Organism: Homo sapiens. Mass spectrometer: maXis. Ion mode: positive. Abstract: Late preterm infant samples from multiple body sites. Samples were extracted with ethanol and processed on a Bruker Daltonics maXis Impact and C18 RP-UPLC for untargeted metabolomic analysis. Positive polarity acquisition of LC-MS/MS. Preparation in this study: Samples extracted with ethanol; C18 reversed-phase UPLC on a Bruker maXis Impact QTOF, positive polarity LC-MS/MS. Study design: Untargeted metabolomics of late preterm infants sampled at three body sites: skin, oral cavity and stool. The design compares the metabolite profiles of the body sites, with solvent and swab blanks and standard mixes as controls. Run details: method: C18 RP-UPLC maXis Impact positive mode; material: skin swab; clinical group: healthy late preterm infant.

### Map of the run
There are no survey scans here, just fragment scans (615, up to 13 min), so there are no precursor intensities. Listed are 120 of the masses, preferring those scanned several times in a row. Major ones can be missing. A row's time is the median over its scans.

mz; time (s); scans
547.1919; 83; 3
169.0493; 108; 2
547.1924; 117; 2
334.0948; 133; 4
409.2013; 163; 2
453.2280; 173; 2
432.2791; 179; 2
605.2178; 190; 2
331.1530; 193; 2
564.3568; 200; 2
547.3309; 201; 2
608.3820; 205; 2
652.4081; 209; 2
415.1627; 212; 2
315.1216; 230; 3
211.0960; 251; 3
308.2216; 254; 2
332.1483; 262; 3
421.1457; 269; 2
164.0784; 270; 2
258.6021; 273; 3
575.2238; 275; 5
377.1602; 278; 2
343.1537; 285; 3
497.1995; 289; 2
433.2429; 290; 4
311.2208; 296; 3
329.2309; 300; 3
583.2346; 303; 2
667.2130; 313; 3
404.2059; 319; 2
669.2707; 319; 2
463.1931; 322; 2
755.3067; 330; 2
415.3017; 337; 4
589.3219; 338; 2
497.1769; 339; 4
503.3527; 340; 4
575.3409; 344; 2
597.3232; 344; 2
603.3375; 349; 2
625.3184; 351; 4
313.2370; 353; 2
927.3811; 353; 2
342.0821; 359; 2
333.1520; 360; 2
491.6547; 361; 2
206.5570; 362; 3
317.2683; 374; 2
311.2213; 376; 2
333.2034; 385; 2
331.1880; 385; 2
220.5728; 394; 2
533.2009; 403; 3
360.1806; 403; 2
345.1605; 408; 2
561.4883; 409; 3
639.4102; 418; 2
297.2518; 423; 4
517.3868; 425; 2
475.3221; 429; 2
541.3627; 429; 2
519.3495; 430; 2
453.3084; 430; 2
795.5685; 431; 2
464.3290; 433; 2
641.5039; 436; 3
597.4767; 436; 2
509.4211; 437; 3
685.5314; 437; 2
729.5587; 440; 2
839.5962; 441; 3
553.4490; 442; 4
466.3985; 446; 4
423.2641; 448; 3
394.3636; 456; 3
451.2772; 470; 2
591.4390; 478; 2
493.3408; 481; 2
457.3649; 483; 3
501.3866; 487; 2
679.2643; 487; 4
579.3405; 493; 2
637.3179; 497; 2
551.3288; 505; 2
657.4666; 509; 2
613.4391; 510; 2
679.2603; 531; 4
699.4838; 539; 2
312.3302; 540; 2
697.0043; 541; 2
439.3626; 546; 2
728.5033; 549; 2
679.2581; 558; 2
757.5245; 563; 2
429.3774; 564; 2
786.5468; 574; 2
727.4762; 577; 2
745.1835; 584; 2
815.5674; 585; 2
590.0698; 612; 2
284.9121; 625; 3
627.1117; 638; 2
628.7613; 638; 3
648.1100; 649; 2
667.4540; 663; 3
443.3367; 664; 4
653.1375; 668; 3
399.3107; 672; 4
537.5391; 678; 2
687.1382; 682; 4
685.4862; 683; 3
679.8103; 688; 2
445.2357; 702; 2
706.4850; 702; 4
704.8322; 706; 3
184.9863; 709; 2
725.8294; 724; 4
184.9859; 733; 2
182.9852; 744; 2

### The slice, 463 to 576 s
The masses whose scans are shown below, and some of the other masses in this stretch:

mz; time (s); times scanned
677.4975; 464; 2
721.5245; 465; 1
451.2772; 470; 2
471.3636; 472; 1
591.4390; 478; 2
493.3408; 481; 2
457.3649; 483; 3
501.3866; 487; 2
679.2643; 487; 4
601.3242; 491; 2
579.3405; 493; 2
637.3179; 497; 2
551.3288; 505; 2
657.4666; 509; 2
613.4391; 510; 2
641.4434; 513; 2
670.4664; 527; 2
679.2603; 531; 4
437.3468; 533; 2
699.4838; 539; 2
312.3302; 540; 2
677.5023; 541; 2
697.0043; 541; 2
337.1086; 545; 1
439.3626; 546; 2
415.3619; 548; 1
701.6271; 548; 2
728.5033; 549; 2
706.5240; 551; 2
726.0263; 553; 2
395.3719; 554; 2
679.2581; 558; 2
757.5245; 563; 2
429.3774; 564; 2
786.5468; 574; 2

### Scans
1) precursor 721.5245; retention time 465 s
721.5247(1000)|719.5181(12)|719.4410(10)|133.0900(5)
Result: Best ion formula, uncertain: C40H74NaO9+. Another ion of the same compound would help confirm this.

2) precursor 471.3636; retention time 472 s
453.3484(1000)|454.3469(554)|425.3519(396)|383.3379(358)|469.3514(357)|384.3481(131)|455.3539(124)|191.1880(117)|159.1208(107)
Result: Best ion formula, uncertain: C29H47N2O3+. This scan alone may not settle the call.

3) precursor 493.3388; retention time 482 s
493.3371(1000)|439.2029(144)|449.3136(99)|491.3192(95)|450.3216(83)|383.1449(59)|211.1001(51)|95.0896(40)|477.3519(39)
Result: Best ion formula, uncertain: C29H46N2NaO3+. Another ion of the same compound would help confirm this.

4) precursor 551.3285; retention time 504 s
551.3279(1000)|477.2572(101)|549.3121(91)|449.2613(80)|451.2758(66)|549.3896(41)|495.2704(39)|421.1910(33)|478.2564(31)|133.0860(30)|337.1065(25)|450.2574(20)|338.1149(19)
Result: Neutral losses: C4H8 to 495.2704. C33H44FN2O4+; most likely C33H43FN2O4 as [M+H]+. No structure assigned. This scan alone may not settle the call.
Chance of each structure for C33H43FN2O4 [M+H]+:
  0.27 Cc1nc2c(cc(C3CCC(C)(C)CC3)n2C)c(-c2cc(F)c3c(c2C)CCCO3)c1C(OC(C)(C)C)C(=O)O
  0.73 none of these

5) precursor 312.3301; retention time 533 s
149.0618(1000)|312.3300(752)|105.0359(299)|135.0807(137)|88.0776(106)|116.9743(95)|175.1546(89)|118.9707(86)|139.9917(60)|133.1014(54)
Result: The ion is C20H42NO+. This scan alone may not settle the call. Much of the strong signal is not assigned to this ion.

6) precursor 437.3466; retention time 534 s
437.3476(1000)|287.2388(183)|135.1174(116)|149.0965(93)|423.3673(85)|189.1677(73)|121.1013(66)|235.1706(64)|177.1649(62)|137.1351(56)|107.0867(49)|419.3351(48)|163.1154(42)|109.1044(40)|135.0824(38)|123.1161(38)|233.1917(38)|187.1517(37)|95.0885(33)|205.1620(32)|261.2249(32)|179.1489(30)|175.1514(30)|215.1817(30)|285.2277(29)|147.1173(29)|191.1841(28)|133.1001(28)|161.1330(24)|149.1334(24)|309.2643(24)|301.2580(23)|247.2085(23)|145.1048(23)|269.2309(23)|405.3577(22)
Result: Neutral losses: H2O to 419.3351. The ion is C30H45O2+. This scan alone may not settle the call.
Chance of each structure for C30H44O2 [M+H]+:
  0.05 CC1CCC2(C)CCC3(C)C(=CC(=O)C4C5(C)C=CC(=O)C(C)(C)C5CCC43C)C2C1C (in silico)
  0.05 CC1(C)CCC2(C)CCC3(C)C(=CC(=O)C4C5(C)C=CC(=O)C(C)(C)C5CCC43C)C2C1 (in silico)
  0.90 none of these

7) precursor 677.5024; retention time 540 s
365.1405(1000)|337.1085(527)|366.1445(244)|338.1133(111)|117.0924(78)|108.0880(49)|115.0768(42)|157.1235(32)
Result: Best ion formula, uncertain: C37H70N2NaO7+. This scan alone may not settle the call.

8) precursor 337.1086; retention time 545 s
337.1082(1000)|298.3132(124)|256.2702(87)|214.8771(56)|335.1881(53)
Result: Best ion formula, uncertain: C18H18NaO5+. This scan alone may not settle the call.

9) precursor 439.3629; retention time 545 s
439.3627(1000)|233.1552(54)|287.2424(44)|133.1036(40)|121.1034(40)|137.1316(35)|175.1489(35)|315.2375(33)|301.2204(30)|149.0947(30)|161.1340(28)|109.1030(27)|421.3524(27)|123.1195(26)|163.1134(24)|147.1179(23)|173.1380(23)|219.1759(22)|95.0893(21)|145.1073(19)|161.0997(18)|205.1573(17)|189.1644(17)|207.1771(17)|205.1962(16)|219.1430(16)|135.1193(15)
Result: Neutral losses: H2O to 421.3524. C30H47O2+; most likely C30H46O2 as [M+H]+. No structure assigned. Likely class: Prenol lipids. This scan alone may not settle the call.
Chance of each structure for C30H46O2 [M+H]+:
  0.24 Olean-12-ene-3,11-dione, CC1(C)CCC2(C)CCC3(C)C(=CC(=O)C4C5(C)CCC(=O)C(C)(C)C5CCC43C)C2C1
  0.13 CC1CCC2(C)CCC3(C)C(=CC(=O)C4C5(C)CCC(=O)C(C)(C)C5CCC43C)C2C1C
  0.10 CC1(CO)CCC2(C)CCC3(C)C(=CC(=O)C4C5(C)CC=CC(C)(C)C5CCC43C)C2C1
  0.53 none of these

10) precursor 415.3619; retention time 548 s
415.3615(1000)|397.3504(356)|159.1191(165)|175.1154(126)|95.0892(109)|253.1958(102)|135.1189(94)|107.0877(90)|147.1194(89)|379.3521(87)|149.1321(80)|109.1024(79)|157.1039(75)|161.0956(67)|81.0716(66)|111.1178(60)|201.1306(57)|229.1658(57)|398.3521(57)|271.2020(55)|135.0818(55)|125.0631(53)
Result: Neutral losses: H2O to 397.3504. The ion is C28H47O2+. This scan alone may not settle the call.

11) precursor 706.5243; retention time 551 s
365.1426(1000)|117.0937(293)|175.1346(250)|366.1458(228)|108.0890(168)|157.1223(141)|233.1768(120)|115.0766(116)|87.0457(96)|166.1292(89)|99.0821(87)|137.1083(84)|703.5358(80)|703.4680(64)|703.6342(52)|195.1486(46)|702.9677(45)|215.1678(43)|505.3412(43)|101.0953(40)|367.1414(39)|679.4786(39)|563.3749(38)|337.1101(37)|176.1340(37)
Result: Low-mass fragments fit 137.1083 C8H13N2+, 87.0457 C4H7O2+. No formula scored well. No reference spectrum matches.

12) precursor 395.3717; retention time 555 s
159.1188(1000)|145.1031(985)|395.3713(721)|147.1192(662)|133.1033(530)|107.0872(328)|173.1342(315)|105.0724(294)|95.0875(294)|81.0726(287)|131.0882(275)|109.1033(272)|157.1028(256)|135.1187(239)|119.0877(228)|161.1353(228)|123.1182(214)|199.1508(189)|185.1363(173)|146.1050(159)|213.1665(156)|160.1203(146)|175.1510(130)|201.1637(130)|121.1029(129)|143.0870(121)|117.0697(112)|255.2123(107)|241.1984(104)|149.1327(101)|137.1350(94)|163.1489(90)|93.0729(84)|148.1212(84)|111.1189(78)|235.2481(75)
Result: Best ion formula, uncertain: C29H47+. Likely class: Steroids and steroid derivatives. This scan alone may not settle the call.
Chance of each structure:
  0.13 Ikshusterol, CCC(CCC(C)C1CCC2C3C(O)C=C4CC(O)CCC4(C)C3CCC12C)C(C)C as [M+H-2H2O]+
  0.03 Stigmast-4-ene-3,6-diol, CCC(CCC(C)C1CCC2C3CC(O)C4=CC(O)CCC4(C)C3CCC12C)C(C)C as [M+H-2H2O]+
  0.03 CCC(CCC(C)C1CCC2C3C=CC4=CC=CCC4(C)C3CCC12C)C(C)C as [M+H]+
  0.81 none of these

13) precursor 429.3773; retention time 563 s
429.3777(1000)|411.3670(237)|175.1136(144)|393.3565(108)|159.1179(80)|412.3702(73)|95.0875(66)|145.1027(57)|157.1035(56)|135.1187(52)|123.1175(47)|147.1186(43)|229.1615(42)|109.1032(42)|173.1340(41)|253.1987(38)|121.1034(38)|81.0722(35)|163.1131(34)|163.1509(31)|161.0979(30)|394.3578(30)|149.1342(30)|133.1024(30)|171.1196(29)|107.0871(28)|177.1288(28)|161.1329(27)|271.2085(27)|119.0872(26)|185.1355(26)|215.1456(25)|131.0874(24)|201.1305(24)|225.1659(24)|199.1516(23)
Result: Neutral losses: H2O to 411.3670, 2 H2O to 393.3565. Fragments: 411.3670 C29H47O+, 393.3565 C29H45+, 175.1136 C12H15O+, 159.1179 C12H15+, 145.1027 C11H13+, 95.0875 C7H11+. Tentatively CCC(CCC(C)C1CCC2C3C(=O)C=C4CC(O)CCC4(C)C3CCC12C)C(C)C or a related isomer (C29H48O2, [M+H]+).
Chance of each structure for C29H48O2 [M+H]+:
  0.35 CCC(CCC(C)C1CCC2C3C(=O)C=C4CC(O)CCC4(C)C3CCC12C)C(C)C
  0.07 CCC(CCC(C)C1CCC2C3C(C=O)=C4CC(O)CCC4(C)C3CCC12C)C(C)C
  0.05 Stigmastane-3,6-dione, CCC(CCC(C)C1CCC2C3CC(=O)C4CC(=O)CCC4(C)C3CCC12C)C(C)C
  0.53 none of these

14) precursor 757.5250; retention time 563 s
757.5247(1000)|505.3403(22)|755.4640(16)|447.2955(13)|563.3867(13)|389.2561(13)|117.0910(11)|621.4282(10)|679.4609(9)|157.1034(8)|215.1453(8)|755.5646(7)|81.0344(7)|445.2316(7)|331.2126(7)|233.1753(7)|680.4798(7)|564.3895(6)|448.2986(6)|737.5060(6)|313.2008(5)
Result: Best ion formula, uncertain: C42H75N2NaO6P+. Another ion of the same compound would help confirm this.

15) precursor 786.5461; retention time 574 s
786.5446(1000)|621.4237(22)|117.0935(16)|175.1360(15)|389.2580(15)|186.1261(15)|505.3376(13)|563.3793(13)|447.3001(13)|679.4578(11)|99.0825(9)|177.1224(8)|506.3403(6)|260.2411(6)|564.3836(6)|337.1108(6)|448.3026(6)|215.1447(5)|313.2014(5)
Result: Tentatively the lipid PC O-36:6 (C44H78NO7P, [M+Na]+). Another ion of the same compound would help confirm this.

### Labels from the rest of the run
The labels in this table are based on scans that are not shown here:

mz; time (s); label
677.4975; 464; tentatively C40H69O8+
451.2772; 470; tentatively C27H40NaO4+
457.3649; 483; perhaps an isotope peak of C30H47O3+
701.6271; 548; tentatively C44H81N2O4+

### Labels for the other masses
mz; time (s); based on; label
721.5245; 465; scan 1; tentatively C40H74NaO9+
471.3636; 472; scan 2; tentatively C29H47N2O3+
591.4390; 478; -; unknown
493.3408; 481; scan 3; tentatively C29H46N2NaO3+
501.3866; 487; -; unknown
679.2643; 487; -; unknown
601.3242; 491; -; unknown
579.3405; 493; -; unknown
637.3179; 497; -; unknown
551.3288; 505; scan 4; probably C33H43FN2O4 [M+H]+
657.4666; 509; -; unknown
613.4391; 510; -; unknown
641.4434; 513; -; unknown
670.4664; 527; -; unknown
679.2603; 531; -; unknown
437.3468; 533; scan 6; probably C30H45O2+
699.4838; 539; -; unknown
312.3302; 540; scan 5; probably C20H42NO+ (the spectrum may be mixed)
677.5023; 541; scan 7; tentatively C37H70N2NaO7+
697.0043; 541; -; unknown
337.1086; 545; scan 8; tentatively C18H18NaO5+
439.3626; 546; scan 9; probably C30H46O2 [M+H]+
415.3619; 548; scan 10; probably C28H47O2+
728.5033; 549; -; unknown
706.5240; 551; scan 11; unknown
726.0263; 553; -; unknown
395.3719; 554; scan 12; tentatively C29H47+
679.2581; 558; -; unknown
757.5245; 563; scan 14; tentatively C42H75N2NaO6P+
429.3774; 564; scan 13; tentatively CCC(CCC(C)C1CCC2C3C(=O)C=C4CC(O)CCC4(C)C3CCC12C)C(C)C or an isomer, C29H48O2 [M+H]+
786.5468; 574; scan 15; tentatively PC O-36:6, C44H78NO7P [M+Na]+